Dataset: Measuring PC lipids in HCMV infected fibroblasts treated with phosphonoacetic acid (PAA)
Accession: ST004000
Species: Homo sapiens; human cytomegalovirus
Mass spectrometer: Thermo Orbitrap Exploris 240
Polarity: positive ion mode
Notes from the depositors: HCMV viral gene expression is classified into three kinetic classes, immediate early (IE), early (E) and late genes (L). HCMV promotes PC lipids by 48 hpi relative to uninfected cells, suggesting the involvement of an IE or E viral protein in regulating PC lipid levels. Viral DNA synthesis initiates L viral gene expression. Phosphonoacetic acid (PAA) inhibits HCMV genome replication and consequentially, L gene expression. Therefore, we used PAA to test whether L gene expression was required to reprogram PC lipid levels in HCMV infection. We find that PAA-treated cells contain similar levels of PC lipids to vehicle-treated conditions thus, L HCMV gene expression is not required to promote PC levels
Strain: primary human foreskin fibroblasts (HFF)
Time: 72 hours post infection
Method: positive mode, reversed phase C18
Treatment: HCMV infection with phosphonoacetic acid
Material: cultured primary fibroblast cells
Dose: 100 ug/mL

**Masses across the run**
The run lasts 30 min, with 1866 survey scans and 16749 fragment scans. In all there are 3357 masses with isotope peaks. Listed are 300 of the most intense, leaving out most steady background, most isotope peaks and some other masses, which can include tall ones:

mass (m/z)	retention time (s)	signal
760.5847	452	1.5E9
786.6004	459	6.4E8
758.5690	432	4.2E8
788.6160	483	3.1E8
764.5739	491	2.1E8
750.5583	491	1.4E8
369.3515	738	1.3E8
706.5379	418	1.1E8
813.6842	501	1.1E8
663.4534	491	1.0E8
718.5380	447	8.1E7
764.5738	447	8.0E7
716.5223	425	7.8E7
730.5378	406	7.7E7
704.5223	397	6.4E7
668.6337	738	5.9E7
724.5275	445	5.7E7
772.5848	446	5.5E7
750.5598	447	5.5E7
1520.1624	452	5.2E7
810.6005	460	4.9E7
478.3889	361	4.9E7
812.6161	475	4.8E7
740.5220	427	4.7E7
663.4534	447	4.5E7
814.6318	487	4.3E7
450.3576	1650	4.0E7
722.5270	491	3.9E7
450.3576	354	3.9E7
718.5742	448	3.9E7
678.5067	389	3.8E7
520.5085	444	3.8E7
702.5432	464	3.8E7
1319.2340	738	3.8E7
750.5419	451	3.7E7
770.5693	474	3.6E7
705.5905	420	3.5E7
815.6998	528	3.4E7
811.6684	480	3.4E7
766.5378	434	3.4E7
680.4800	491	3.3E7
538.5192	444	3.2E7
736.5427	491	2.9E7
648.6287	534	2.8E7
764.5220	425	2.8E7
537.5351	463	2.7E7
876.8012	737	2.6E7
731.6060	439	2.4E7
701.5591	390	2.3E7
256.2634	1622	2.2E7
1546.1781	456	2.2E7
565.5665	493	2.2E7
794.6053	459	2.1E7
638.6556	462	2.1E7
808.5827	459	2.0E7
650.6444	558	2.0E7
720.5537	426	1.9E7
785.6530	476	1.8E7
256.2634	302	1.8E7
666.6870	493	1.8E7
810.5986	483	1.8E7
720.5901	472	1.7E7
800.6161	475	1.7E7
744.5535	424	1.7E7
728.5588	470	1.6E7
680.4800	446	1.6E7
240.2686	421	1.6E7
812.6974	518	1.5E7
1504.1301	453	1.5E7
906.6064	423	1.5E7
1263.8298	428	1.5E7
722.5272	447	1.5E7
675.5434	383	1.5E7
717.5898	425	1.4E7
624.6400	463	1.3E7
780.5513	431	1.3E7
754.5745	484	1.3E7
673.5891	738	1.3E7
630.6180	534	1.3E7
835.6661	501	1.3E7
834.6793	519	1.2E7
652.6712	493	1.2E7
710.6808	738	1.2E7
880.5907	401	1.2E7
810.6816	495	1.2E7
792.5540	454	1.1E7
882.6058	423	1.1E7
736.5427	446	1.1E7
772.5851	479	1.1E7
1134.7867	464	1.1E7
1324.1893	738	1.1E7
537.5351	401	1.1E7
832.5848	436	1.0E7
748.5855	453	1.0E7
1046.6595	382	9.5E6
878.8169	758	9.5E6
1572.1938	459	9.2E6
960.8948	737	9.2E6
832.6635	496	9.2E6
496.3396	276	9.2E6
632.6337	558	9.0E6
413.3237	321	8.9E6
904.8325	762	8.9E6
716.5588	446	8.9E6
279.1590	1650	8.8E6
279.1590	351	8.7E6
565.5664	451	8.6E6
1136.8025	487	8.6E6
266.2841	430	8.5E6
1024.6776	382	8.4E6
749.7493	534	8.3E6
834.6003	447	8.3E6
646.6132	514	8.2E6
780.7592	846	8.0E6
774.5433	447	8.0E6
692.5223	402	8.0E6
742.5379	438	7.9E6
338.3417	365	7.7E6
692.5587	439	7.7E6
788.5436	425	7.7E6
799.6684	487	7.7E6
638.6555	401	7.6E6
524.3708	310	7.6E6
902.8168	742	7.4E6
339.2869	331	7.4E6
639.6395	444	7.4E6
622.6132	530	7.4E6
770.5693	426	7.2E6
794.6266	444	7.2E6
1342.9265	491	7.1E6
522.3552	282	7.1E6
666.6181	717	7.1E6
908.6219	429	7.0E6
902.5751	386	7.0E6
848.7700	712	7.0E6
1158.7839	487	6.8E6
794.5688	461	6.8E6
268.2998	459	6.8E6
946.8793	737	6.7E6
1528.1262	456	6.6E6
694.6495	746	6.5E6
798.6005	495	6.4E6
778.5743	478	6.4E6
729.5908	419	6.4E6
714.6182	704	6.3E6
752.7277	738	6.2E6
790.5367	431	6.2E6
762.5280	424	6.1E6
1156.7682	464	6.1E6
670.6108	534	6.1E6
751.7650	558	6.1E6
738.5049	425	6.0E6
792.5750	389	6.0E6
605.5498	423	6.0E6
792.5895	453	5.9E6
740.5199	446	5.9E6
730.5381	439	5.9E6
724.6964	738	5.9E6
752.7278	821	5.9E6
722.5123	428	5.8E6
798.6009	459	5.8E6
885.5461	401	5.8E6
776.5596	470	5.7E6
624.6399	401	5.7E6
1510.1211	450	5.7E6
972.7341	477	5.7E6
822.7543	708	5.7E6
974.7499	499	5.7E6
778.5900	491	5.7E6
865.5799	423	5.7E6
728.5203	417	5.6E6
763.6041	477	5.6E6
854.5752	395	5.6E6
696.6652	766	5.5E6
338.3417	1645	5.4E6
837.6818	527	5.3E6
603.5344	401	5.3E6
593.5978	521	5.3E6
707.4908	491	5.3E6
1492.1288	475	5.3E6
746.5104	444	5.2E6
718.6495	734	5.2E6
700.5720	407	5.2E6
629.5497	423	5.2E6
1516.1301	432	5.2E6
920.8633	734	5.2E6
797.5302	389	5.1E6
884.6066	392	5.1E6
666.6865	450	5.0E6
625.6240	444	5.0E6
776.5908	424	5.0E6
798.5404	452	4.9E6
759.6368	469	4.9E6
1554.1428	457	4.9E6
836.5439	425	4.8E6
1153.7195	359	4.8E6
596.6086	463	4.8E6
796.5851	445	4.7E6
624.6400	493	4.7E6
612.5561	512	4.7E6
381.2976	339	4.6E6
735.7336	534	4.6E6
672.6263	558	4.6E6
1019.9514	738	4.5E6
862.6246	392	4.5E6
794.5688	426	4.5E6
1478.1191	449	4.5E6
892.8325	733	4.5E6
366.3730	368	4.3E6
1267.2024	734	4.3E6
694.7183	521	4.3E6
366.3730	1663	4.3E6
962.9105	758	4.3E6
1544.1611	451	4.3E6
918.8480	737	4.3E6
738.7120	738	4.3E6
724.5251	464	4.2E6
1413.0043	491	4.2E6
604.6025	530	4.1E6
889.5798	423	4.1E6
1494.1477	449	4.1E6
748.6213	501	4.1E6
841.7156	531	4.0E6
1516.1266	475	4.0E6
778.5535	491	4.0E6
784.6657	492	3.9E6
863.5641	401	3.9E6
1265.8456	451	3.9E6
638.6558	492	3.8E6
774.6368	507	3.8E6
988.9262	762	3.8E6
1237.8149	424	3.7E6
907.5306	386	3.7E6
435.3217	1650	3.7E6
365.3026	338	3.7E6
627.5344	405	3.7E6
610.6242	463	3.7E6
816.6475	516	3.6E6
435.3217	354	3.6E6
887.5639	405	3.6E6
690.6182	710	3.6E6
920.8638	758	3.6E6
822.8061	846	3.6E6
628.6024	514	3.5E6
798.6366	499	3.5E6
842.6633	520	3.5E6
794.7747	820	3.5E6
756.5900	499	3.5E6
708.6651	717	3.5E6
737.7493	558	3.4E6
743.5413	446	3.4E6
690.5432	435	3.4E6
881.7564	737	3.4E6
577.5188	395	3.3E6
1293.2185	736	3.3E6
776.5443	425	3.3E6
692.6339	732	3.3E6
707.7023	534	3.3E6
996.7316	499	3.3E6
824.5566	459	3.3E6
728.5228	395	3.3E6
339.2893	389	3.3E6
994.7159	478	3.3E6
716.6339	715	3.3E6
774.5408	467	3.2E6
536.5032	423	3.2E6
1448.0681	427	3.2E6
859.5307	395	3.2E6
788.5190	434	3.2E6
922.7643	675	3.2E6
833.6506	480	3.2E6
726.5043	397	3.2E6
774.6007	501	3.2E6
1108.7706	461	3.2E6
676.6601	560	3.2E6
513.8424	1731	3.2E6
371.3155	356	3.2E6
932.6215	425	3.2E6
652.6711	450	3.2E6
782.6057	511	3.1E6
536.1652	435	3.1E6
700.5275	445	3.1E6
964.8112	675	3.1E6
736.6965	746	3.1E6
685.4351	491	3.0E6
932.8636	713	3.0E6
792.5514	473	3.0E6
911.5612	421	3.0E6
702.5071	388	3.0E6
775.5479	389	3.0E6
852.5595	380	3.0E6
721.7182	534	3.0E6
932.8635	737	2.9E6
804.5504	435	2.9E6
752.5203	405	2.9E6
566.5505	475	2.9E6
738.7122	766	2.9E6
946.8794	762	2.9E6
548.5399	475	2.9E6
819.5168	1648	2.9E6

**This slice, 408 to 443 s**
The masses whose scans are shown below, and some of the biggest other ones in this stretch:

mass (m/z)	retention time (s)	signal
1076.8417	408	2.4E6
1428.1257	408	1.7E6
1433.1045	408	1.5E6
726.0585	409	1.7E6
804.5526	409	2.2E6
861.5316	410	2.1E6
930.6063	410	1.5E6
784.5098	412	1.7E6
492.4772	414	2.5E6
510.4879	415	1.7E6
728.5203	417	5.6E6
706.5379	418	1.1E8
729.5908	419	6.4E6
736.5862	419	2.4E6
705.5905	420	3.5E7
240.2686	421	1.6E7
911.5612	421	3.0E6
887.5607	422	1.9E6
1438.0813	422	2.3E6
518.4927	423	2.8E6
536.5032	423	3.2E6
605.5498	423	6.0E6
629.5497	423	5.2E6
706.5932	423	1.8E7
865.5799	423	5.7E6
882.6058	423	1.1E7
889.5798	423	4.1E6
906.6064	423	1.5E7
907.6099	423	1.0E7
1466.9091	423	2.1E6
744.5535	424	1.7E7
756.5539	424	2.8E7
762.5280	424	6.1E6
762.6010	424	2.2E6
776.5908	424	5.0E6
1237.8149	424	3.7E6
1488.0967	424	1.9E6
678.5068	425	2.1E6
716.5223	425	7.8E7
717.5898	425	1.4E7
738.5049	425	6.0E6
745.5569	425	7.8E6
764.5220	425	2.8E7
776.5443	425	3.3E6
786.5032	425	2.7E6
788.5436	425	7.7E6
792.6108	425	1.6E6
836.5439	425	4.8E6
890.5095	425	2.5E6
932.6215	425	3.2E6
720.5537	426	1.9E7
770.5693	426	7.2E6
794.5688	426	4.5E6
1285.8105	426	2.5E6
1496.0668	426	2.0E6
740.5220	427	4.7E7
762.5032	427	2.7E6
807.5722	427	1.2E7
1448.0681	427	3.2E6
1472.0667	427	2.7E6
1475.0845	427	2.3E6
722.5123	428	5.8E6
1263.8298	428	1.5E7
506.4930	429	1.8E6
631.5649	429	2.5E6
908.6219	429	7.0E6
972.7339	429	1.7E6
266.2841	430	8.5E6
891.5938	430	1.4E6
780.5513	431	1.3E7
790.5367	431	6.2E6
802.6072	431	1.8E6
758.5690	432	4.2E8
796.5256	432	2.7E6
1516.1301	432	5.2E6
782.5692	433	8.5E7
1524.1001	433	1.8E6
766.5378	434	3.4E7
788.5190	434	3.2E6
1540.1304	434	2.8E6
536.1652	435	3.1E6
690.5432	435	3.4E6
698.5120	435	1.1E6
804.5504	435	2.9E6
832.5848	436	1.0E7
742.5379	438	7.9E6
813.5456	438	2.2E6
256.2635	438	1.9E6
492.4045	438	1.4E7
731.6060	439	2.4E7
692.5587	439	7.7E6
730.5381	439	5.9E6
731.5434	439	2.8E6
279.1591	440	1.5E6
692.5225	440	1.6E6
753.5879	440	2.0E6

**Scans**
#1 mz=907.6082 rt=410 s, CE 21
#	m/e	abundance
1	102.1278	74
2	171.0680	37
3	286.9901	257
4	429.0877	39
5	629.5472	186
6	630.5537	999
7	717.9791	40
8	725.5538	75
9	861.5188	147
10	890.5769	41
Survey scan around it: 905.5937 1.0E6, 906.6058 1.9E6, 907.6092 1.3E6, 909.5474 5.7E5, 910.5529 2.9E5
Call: Composition C47H89NO13P+; not identified further. What was isolated is the M+1 isotope of that ion.

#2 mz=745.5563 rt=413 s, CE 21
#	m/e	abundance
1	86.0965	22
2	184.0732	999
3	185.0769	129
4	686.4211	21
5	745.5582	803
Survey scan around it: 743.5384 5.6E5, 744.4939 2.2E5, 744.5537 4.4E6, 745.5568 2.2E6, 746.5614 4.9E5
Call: Best ion formula, uncertain: C41H79NO8P+.

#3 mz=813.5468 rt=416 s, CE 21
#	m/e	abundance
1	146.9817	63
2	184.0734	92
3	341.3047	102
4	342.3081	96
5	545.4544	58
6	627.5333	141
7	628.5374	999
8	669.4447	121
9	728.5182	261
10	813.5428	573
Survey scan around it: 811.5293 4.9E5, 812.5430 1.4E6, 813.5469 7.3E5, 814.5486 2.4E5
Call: Composition C44H79NO10P+; not identified further. What was isolated is the M+1 isotope of that ion.

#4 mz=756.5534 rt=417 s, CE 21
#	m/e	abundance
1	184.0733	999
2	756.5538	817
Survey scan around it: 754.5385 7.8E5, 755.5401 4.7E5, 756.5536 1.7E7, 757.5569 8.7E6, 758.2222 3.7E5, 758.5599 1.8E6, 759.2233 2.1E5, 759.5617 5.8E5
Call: Likely formula C42H78NO8P ([M+H]+, ion C42H79NO8P+). Confidence 0.88. Likely class: Glycerophospholipids.
Peak formulas, by exact mass: 756.5538 precursor; 184.0733 C5H15NO4P+

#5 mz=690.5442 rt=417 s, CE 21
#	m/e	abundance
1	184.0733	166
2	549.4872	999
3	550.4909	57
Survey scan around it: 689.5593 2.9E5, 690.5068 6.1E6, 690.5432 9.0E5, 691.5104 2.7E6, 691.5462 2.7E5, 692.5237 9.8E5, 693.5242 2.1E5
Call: Likely the lipid PC O-30:1 (C38H76NO7P, [M+H]+). This scan alone may not settle the call. Confidence 0.86. The spectrum may be mixed.
Peak formulas, by exact mass: 549.4872 C35H65O4+; 184.0733 C5H15NO4P+

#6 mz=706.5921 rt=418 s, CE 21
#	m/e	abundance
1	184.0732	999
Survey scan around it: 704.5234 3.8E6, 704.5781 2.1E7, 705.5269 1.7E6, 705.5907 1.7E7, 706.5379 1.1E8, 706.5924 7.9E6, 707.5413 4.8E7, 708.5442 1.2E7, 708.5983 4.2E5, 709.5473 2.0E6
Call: Best ion formula, uncertain: C39H82N2O6P+. What was isolated is the M+1 isotope of that ion. Confidence 0.77. The spectrum may be mixed.

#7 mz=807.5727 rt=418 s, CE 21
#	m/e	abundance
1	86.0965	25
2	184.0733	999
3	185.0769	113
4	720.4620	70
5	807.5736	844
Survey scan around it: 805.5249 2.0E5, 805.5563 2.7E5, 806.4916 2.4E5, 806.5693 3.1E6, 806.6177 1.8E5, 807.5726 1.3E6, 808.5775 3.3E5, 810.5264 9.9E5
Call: Lipid PC 38:6 (C46H80NO8P, [M+H]+); chains and positions are not fixed. What was isolated is the M+1 isotope of that ion. Confidence 0.90.

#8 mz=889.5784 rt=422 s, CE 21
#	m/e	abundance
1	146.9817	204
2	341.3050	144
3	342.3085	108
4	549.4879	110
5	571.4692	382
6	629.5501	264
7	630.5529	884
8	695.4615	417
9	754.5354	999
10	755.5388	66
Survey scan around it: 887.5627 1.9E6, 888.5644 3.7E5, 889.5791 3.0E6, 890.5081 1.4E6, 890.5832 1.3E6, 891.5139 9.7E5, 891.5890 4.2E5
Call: Likely formula C47H85O13P ([M+H]+, ion C47H86O13P+).

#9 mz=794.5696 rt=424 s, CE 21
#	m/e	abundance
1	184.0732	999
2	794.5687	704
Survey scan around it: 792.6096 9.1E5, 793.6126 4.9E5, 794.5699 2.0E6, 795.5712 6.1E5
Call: Likely formula C45H80NO8P ([M+H]+, ion C45H81NO8P+). Confidence 1.00.
Peak formulas, by exact mass: 794.5687 precursor; 184.0732 C5H15NO4P+

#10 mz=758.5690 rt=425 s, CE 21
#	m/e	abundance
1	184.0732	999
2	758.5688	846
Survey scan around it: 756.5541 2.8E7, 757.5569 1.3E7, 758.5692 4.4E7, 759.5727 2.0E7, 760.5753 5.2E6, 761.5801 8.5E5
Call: Lipid PC 34:2 (C42H80NO8P, [M+H]+); chains and positions are not fixed. Confidence 0.99.
Peak formulas, by exact mass: 758.5688 precursor; 184.0732 C5H15NO4P+

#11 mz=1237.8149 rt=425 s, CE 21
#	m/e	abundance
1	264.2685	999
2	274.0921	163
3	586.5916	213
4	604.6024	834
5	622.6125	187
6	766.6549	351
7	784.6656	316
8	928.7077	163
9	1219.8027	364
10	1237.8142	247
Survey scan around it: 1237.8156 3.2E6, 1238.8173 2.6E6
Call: Likely formula C63H116N2O21 ([M+H]+, ion C63H117N2O21+). Confidence 0.97.
Structure candidates for C63H116N2O21 [M+H]+, most likely first: GM3 d18:1/22:0, CCCCCCCCCCCCCC=CC(O)C(COC1OC(CO)C(OC2OC(CO)C(O)C(OC3(C(=O)O)CC(O)C(NC(C)=O)C(C(O)C(O)CO)O3)C2O)C(O)C1O)NC(=O)CCCCCCCCCCCCCCCCCCCCC 0.45; something else 0.55
Peak formulas, by exact mass: 1237.8142 precursor; 1219.8027 C63H115N2O20+; 928.7077 C52H98NO12+; 784.6656 C46H90NO8+; 766.6549 C46H88NO7+; 274.0921 C11H16NO7+; 264.2685 C18H34N+

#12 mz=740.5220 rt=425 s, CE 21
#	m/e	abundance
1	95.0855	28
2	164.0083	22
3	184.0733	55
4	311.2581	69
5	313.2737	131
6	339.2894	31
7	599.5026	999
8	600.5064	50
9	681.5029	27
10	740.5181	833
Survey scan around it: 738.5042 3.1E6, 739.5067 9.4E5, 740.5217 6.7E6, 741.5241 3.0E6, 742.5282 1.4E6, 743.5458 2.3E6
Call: Composition C41H75NO8P+; not identified further. Confidence 1.00. Likely class: Glycerophospholipids.
Peak formulas, by exact mass: 740.5181 precursor; 599.5026 C39H67O4+; 313.2737 C19H37O3+; 311.2581 C19H35O3+; 184.0733 C5H15NO4P+

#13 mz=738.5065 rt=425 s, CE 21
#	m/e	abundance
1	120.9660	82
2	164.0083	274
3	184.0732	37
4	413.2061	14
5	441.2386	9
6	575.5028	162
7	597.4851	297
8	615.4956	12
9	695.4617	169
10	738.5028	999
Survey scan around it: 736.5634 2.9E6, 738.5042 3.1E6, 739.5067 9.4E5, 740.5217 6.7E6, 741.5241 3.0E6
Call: Composition C39H74NNaO8P+; not identified further. Confidence 0.95. Likely class: Glycerophospholipids.
Peak formulas, by exact mass: 738.5028 precursor; 695.4617 C37H69NaO8P+; 597.4851 C37H66NaO4+; 575.5028 C37H67O4+; 413.2061 C19H35NaO6P+; 164.0083 C2H8NNaO4P+

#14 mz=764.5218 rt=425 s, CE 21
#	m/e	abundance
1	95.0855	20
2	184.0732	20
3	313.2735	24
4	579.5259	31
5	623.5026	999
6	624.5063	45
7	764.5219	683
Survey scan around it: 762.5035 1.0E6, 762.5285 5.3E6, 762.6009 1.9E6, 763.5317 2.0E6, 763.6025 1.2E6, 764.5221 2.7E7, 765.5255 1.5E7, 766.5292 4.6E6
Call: Fragments are those of a phosphatidylethanolamine. Mass fits PE 38:6, C43H74NO8P, as [M+H]+.
Peak formulas, by exact mass: 764.5219 precursor; 623.5026 C41H67O4+

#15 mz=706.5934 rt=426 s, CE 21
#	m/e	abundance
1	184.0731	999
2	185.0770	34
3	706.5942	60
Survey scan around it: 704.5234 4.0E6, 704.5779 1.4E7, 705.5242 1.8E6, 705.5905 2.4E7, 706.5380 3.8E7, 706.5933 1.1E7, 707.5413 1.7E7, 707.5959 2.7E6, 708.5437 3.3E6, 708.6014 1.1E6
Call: Composition C39H82N2O6P+; not identified further. Confidence 0.98. Likely class: Sphingolipids. What was isolated is the M+1 isotope of that ion. The spectrum may be mixed.

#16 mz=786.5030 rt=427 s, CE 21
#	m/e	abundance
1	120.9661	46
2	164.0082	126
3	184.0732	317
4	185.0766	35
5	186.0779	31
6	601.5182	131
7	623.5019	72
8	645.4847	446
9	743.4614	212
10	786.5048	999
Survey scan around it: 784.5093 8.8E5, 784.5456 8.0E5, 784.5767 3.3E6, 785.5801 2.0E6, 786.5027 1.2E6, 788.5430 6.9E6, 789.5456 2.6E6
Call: Appears at about the same time as scan 14, and the two masses fit one molecule, C43H74NO8P, as [M+H]+ there and [M+Na]+ here. The ion is then C43H74NNaO8P+.
Peak formulas, by exact mass: 786.5048 precursor; 743.4614 C41H69NaO8P+; 645.4847 C41H66NaO4+; 164.0082 C2H8NNaO4P+

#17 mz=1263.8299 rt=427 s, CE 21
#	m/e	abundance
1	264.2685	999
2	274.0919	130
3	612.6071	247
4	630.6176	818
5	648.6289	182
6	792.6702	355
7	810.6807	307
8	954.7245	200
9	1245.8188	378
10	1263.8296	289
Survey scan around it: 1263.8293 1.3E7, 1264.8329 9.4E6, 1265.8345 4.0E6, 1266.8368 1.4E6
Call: Likely formula C65H118N2O21 ([M+H]+, ion C65H119N2O21+). Confidence 0.96. Likely class: Sphingolipids.
Structure candidates for C65H118N2O21 [M+H]+, most likely first: GM3 d18:1/24:1, CCCCCCCCC=CCCCCCCCCCCCCCC(=O)NC(COC1OC(CO)C(OC2OC(CO)C(O)C(OC3(C(=O)O)CC(O)C(NC(C)=O)C(C(O)C(O)CO)O3)C2O)C(O)C1O)C(O)C=CCCCCCCCCCCCCC 0.51; something else 0.49
Peak formulas, by exact mass: 1263.8296 precursor; 1245.8188 C65H117N2O20+; 954.7245 C54H100NO12+; 810.6807 C48H92NO8+; 792.6702 C48H90NO7+; 274.0919 C11H16NO7+; 264.2685 C18H34N+

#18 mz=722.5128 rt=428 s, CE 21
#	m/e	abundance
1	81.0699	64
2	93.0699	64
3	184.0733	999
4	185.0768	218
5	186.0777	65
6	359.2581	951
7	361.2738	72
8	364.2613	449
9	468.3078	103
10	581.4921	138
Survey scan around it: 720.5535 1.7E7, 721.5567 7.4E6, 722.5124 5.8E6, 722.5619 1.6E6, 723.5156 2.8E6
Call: Composition C41H73NO7P+; not identified further. Confidence 1.00. Likely class: Glycerophospholipids.
Peak formulas, by exact mass: 581.4921 C39H65O3+; 468.3078 C22H47NO7P+; 364.2613 C18H39NO4P+; 361.2738 C23H37O3+; 359.2581 C23H35O3+; 184.0733 C5H15NO4P+; 93.0699 C7H9+; 81.0699 C6H9+

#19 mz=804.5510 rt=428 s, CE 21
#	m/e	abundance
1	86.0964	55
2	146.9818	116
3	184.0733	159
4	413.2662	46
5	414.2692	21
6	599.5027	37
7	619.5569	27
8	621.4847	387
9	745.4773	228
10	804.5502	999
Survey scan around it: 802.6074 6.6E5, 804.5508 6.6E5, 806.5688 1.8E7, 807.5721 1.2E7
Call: Likely formula C44H80NO8P ([M+Na]+, ion C44H80NNaO8P+). Confidence 0.71. Likely class: Glycerophospholipids.
Peak formulas, by exact mass: 804.5502 precursor; 745.4773 C41H71NaO8P+; 599.5027 C39H67O4+; 146.9818 C2H5NaO4P+; 86.0964 C5H12N+

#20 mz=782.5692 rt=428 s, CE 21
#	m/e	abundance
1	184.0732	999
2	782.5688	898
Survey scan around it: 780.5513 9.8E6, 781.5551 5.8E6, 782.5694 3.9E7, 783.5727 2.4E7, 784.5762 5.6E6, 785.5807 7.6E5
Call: Comes out with scan 19, and the two masses fit one molecule, C44H80NO8P, as [M+Na]+ there and [M+H]+ here. Lipid PC 36:4 (C44H80NO8P, [M+H]+); chains and positions are not fixed. Confidence 0.93.
Peak formulas, by exact mass: 782.5688 precursor; 184.0732 C5H15NO4P+

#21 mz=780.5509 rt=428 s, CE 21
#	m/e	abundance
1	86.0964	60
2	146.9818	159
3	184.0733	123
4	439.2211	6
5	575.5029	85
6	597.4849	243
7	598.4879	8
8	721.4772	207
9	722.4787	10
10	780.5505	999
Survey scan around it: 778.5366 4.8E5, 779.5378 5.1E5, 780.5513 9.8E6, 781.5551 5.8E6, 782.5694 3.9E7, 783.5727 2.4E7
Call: Elutes with scan 10, and together they fit one molecule, C42H80NO8P, as [M+H]+ there and [M+Na]+ here. That would make the ion C42H80NNaO8P+.
Peak formulas, by exact mass: 780.5505 precursor; 721.4772 C39H71NaO8P+; 575.5029 C37H67O4+; 146.9818 C2H5NaO4P+; 86.0964 C5H12N+

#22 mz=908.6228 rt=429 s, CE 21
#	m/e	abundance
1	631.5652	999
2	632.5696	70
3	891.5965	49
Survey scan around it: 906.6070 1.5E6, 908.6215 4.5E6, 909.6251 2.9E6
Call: [M+NH4]+ of PI 38:2, C47H87O13P (rule-based lipid annotation).
Peak formulas, by exact mass: 891.5965 C47H88O13P+; 631.5652 C41H75O4+

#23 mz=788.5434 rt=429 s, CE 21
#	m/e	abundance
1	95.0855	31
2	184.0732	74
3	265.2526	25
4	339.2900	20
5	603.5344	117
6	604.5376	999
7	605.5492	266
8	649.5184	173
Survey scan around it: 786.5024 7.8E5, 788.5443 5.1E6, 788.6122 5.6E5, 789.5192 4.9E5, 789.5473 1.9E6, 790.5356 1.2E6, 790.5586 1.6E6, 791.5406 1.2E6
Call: Composition C42H79NO10P+; not identified further.

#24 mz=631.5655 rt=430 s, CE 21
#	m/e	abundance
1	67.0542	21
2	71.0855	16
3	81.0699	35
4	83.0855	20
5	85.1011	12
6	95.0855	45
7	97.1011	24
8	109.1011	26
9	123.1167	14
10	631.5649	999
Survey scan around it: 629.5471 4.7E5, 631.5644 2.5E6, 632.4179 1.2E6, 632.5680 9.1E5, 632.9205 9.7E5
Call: Comes out with scan 22, which has this ion among its fragments, so it may be a piece formed before the scan. From this scan alone: Composition C41H75O4+; not identified further. Confidence 0.95. Likely class: Glycerolipids.
Peak formulas, by exact mass: 631.5649 precursor; 123.1167 C9H15+; 109.1011 C8H13+; 97.1011 C7H13+; 95.0855 C7H11+; 85.1011 C6H13+; 83.0855 C6H11+; 81.0699 C6H9+; 71.0855 C5H11+; 67.0542 C5H7+

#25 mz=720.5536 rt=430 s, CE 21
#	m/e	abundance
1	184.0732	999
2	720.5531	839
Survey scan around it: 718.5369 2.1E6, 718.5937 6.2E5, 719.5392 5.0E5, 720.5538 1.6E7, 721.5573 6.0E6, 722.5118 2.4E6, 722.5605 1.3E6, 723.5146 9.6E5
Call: Composition C39H79NO8P+; not identified further. Confidence 0.99.
Peak formulas, by exact mass: 720.5531 precursor; 184.0732 C5H15NO4P+

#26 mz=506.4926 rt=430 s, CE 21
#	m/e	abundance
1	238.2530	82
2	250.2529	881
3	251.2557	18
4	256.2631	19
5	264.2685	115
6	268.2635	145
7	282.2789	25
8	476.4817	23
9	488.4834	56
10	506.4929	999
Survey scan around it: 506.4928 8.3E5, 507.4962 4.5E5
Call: Likely formula C33H65NO3 ([M+H-H2O]+, ion C33H64NO2+). Confidence 0.99. Likely class: Sphingolipids.
Peak formulas, by exact mass: 506.4929 precursor; 488.4834 C33H62NO+; 268.2635 C17H34NO+; 264.2685 C18H34N+; 250.2529 C17H32N+; 238.2530 C16H32N+

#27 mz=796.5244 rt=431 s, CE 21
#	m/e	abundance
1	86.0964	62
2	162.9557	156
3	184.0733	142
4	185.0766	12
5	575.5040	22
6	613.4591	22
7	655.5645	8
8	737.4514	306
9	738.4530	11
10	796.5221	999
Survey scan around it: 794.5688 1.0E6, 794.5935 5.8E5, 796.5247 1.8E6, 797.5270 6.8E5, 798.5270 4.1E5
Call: Elutes with scan 10, and the two masses fit one molecule, C42H80NO8P, as [M+H]+ there and [M+K]+ here. The ion is then C42H80KNO8P+.
Peak formulas, by exact mass: 796.5221 precursor; 737.4514 C39H71KO8P+; 575.5040 C37H67O4+; 162.9557 C2H5KO4P+; 86.0964 C5H12N+

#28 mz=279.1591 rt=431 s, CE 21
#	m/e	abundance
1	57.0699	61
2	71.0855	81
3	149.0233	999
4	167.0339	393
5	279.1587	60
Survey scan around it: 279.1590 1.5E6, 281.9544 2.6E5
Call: Tentatively MEHP, CCCCC(CC)COC(=O)c1ccccc1C(=O)O (C16H22O4, [M+H]+). Confidence 0.67. Likely class: Benzene and substituted derivatives.
Structure candidates for C16H22O4 [M+H]+, most likely first: MEHP, CCCCC(CC)COC(=O)c1ccccc1C(=O)O 0.67; Octyl hydrogen phthalate, CCCCCCCCOC(=O)c1ccccc1C(=O)O 0.04; something else 0.29
Peak formulas, by exact mass: 279.1587 precursor; 167.0339 C8H7O4+; 149.0233 C8H5O3+; 71.0855 C5H11+; 57.0699 C4H9+

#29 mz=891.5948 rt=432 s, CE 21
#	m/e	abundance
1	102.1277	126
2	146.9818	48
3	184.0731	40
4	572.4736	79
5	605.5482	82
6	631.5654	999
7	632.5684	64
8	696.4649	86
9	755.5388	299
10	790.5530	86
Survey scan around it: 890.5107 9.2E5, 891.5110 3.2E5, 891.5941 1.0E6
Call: Comes out with scan 22, and the two masses fit one molecule, C47H87O13P, as [M+NH4]+ there and [M+H]+ here. The ion is then C47H88O13P+.
Peak formulas, by exact mass: 755.5388 C46H76O6P+; 631.5654 C41H75O4+

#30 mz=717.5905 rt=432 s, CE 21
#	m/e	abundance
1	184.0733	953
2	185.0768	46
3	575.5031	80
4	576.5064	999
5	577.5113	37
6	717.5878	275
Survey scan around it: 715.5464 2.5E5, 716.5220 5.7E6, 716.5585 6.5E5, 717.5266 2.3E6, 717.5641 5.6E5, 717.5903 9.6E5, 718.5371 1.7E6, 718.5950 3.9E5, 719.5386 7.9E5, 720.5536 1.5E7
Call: Composition C40H82N2O6P+; not identified further. The spectrum may be mixed.

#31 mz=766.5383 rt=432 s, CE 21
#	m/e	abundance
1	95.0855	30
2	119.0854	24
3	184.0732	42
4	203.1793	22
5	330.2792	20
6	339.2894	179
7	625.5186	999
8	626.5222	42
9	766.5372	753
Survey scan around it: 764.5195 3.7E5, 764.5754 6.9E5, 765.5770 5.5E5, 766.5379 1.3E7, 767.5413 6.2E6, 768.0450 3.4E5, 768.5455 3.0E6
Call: [M+H]+ of PE 38:5, C43H76NO8P (rule-based lipid annotation).
Peak formulas, by exact mass: 766.5372 precursor; 625.5186 C41H69O4+; 339.2894 C21H39O3+

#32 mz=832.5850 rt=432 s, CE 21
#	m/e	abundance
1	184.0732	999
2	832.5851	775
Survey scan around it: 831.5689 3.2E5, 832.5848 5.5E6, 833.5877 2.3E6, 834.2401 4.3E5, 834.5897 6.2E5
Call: Likely formula C48H82NO8P ([M+H]+, ion C48H83NO8P+). Confidence 0.98. Likely class: Glycerophospholipids.
Peak formulas, by exact mass: 832.5851 precursor; 184.0732 C5H15NO4P+

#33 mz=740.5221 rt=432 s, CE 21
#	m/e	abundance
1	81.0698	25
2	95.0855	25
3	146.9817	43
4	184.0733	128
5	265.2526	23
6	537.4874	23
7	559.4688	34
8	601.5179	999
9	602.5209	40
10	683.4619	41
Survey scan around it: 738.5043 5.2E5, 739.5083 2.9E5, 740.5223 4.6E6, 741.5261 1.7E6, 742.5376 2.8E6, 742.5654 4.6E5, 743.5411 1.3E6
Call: Best ion formula, uncertain: C41H75NO8P+. The call may need more than this one scan. Confidence 0.53.
Structure candidates for C41H74NO8P [M+H]+, most likely first: LNAPE 18:2/N-18:2, CCCCCC=CCC=CCCCCCCCC(=O)NCCOP(=O)(O)OCC(O)COC(=O)CCCCCCCC=CCC=CCCCCC 0.26; something else 0.74
Peak formulas, by exact mass: 601.5179 C39H69O4+; 184.0733 C5H15NO4P+

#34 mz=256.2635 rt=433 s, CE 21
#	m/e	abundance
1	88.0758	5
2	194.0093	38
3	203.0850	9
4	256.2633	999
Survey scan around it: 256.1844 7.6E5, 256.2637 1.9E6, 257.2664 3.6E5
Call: Best ion formula, uncertain: C16H34NO+. Possibly formed in the source.

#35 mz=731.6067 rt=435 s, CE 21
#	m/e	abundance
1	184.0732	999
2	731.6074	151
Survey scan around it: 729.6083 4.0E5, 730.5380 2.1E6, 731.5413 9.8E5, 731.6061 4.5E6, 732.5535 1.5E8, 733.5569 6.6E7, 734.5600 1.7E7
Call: Composition C41H84N2O6P+; not identified further. Confidence 1.00.
Peak formulas, by exact mass: 731.6074 precursor; 184.0732 C5H15NO4P+

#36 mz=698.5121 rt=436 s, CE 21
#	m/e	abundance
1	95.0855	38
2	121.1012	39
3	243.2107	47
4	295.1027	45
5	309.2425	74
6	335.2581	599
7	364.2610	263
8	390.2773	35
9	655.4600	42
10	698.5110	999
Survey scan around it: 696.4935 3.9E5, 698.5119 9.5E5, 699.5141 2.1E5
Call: Likely formula C39H72NO7P ([M+H]+, ion C39H73NO7P+). Confidence 0.96. Likely class: Glycerophospholipids.
Peak formulas, by exact mass: 698.5110 precursor; 390.2773 C20H41NO4P+; 364.2610 C18H39NO4P+; 335.2581 C21H35O3+; 309.2425 C19H33O3+; 243.2107 C18H27+; 121.1012 C9H13+; 95.0855 C7H11+

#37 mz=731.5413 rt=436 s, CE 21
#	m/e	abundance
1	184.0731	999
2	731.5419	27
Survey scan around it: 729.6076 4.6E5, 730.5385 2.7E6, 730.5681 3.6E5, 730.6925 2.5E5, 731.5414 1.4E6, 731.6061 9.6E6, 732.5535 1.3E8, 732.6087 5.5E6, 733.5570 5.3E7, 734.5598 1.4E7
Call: Best ion formula, uncertain: C40H77NO8P+. The spectrum may be mixed.

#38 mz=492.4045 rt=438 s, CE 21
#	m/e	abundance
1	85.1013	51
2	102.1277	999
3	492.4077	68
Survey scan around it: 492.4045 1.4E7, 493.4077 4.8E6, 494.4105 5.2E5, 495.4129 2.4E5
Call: Tentatively CCCCCCNC(=O)CCC(C)C1CCC2C3C(O)CC4CC(O)CCC4(C)C3CC(O)C12C (C30H53NO4, [M+H]+). Confidence 0.51.
Structure candidates for C30H53NO4 [M+H]+, most likely first: CCCCCCNC(=O)CCC(C)C1CCC2C3C(O)CC4CC(O)CCC4(C)C3CC(O)C12C 0.51; CCCCCCNC(=O)CCC(C)C1CCC2C3C(O)C(O)C4CC(O)CCC4(C)C3CCC12C (in silico) 0.04; something else 0.45
Peak formulas, by exact mass: 492.4077 precursor; 102.1277 C6H16N+; 85.1013 C6H13+

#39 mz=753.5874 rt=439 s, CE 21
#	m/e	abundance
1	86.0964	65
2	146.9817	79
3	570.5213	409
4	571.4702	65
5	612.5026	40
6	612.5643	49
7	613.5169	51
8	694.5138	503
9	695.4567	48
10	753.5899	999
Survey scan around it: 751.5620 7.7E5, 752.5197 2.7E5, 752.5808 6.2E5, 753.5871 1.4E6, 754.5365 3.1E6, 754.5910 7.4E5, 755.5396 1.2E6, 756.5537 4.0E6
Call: Composition C41H83N2NaO6P+; not identified further. Confidence 0.97.
Peak formulas, by exact mass: 753.5899 precursor; 694.5138 C38H74NNaO6P+; 570.5213 C36H69NNaO2+; 146.9817 C2H5NaO4P+; 86.0964 C5H12N+

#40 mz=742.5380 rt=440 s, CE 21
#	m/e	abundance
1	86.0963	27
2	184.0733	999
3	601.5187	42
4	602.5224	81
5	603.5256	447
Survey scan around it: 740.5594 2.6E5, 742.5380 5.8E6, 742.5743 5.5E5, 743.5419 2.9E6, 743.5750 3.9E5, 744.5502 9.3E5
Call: Composition C41H77NO8P+; not identified further. Confidence 0.99. Likely class: Glycerophospholipids.
Peak formulas, by exact mass: 601.5187 C39H69O4+; 184.0733 C5H15NO4P+

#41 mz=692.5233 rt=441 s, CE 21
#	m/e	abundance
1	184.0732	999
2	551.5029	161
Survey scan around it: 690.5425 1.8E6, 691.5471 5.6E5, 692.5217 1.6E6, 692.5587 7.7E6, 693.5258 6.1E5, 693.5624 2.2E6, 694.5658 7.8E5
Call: Composition C37H75NO8P+; not identified further. Confidence 0.93. Likely class: Glycerophospholipids.
Peak formulas, by exact mass: 551.5029 C35H67O4+; 184.0732 C5H15NO4P+

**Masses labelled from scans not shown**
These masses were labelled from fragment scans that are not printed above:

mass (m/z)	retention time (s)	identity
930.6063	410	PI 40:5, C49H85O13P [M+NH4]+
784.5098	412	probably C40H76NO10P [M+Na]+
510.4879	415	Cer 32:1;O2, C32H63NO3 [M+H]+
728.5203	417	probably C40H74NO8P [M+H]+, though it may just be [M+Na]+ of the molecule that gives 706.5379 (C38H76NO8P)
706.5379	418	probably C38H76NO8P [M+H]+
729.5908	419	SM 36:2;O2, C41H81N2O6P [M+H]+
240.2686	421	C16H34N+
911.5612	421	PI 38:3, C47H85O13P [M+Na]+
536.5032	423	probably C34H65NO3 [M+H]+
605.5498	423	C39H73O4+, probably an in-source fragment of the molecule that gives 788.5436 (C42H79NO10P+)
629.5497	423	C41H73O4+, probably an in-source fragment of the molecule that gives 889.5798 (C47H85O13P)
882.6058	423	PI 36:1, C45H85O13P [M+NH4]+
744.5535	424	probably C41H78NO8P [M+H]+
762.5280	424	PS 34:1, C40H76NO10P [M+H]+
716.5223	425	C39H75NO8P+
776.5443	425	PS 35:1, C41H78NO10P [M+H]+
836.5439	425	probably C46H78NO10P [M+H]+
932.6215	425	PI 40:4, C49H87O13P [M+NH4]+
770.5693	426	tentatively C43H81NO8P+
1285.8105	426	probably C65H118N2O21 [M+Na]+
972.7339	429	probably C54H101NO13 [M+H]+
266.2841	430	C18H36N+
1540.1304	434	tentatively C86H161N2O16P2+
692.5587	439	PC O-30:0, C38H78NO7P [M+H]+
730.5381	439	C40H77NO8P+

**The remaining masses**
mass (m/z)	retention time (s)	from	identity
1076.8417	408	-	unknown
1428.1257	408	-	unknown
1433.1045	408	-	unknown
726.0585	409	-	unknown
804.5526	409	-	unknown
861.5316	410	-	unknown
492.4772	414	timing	probably [M+H-H2O]+ of the molecule that gives 510.4879 (Cer 32:1;O2)
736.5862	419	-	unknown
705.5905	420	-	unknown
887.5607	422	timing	probably [M+Na]+ of the molecule that gives 882.6058 (PI 36:1)
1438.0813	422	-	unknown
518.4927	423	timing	probably [M+H-H2O]+ of the molecule that gives 536.5032 (C34H65NO3)
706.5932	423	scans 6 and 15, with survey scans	probably an isotope peak of 705.5905
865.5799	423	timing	probably [M+H]+ of the molecule that gives 882.6058 (PI 36:1)
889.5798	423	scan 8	probably C47H85O13P [M+H]+
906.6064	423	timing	probably [M+NH4]+ of the molecule that gives 889.5798 (C47H85O13P)
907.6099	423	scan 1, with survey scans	probably an isotope peak of 906.6064
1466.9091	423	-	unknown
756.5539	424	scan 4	probably C42H78NO8P [M+H]+
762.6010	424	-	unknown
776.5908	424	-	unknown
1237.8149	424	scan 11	probably C63H116N2O21 [M+H]+
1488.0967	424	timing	probably [2M+H]+ of the molecule that gives 744.5535 (C41H78NO8P)
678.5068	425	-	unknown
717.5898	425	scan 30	probably C40H82N2O6P+ (the spectrum may be mixed)
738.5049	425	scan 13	C39H74NNaO8P+
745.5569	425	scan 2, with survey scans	probably an isotope peak of 744.5535
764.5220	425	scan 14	PE 38:6, C43H74NO8P [M+H]+
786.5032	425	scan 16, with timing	probably [M+Na]+ of the molecule that gives 764.5220 (PE 38:6)
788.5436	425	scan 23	probably C42H79NO10P+
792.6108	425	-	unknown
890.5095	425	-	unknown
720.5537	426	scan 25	C39H79NO8P+
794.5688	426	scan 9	probably C45H80NO8P [M+H]+
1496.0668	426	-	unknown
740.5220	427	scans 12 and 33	C41H75NO8P+
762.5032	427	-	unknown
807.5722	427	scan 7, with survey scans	probably an isotope peak of 806.5690
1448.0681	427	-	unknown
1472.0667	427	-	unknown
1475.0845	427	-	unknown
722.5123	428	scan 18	C41H73NO7P+
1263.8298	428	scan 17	probably C65H118N2O21 [M+H]+
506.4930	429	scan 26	probably C33H65NO3 [M+H-H2O]+
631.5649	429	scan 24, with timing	C41H75O4+, probably an in-source fragment of the molecule that gives 908.6219 (PI 38:2)
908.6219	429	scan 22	PI 38:2, C47H87O13P [M+NH4]+
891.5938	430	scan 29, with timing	probably [M+H]+ of the molecule that gives 908.6219 (PI 38:2)
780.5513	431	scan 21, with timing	probably [M+Na]+ of the molecule that gives 758.5690 (PC 34:2)
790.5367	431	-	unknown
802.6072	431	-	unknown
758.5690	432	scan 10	PC 34:2, C42H80NO8P [M+H]+
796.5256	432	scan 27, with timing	probably [M+K]+ of the molecule that gives 758.5690 (PC 34:2)
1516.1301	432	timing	probably [2M+H]+ of the molecule that gives 758.5690 (PC 34:2)
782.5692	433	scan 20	PC 36:4, C44H80NO8P [M+H]+
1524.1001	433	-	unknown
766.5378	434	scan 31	PE 38:5, C43H76NO8P [M+H]+
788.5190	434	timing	probably [M+Na]+ of the molecule that gives 766.5378 (PE 38:5)
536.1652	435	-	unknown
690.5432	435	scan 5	likely PC O-30:1, C38H76NO7P [M+H]+ (the spectrum may be mixed)
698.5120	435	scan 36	probably C39H72NO7P [M+H]+
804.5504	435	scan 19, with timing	probably [M+Na]+ of the molecule that gives 782.5692 (PC 36:4)
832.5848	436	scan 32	probably C48H82NO8P [M+H]+
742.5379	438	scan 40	C41H77NO8P+
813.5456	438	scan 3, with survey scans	probably an isotope peak of 812.5421
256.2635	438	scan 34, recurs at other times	tentatively C16H34NO+ (perhaps background, or a peak's tail)
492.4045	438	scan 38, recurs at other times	tentatively CCCCCCNC(=O)CCC(C)C1CCC2C3C(O)CC4CC(O)CCC4(C)C3CC(O)C12C, C30H53NO4 [M+H]+ (perhaps background, or a peak's tail)
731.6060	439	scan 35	C41H84N2O6P+
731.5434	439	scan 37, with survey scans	probably an isotope peak of 730.5381
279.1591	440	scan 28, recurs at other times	tentatively MEHP, C16H22O4 [M+H]+, usually a lab contaminant (perhaps background, or a peak's tail)
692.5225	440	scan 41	C37H75NO8P+
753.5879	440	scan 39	C41H83N2NaO6P+

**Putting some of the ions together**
- At 415 s, 2 masses probably come from one molecule, Cer 32:1;O2 (C32H63NO3): 510.4879 [M+H]+ and 492.4772 [M+H-H2O]+.
- At 423 s, 3 masses probably come from one molecule, PI 36:1 (C45H85O13P): 882.6058 [M+NH4]+, 865.5799 [M+H]+ and 887.5607 [M+Na]+.
- At 423 s, 3 masses probably come from one molecule, C47H85O13P: 889.5798 [M+H]+, 906.6064 [M+NH4]+ and 629.5497 fragment.
- At 423 s, 2 masses probably come from one molecule, C34H65NO3: 536.5032 [M+H]+ and 518.4927 [M+H-H2O]+.
- At 424 s, 2 masses probably come from one molecule, C41H78NO8P: 744.5535 [M+H]+ and 1488.0967 [2M+H]+.
- At 425 s, 2 masses probably come from one molecule, PE 38:6 (C43H74NO8P): 764.5220 [M+H]+ and 786.5032 [M+Na]+.
- At 429 s, 3 masses probably come from one molecule, PI 38:2 (C47H87O13P): 908.6219 [M+NH4]+, 891.5938 [M+H]+ and 631.5649 fragment.
- At 432 s, 4 masses probably come from one molecule, PC 34:2 (C42H80NO8P): 758.5690 [M+H]+, 780.5513 [M+Na]+, 796.5256 [M+K]+ and 1516.1301 [2M+H]+.
- At 433 s, 2 masses probably come from one molecule, PC 36:4 (C44H80NO8P): 782.5692 [M+H]+ and 804.5504 [M+Na]+.
- At 434 s, 2 masses probably come from one molecule, PE 38:5 (C43H76NO8P): 766.5378 [M+H]+ and 788.5190 [M+Na]+.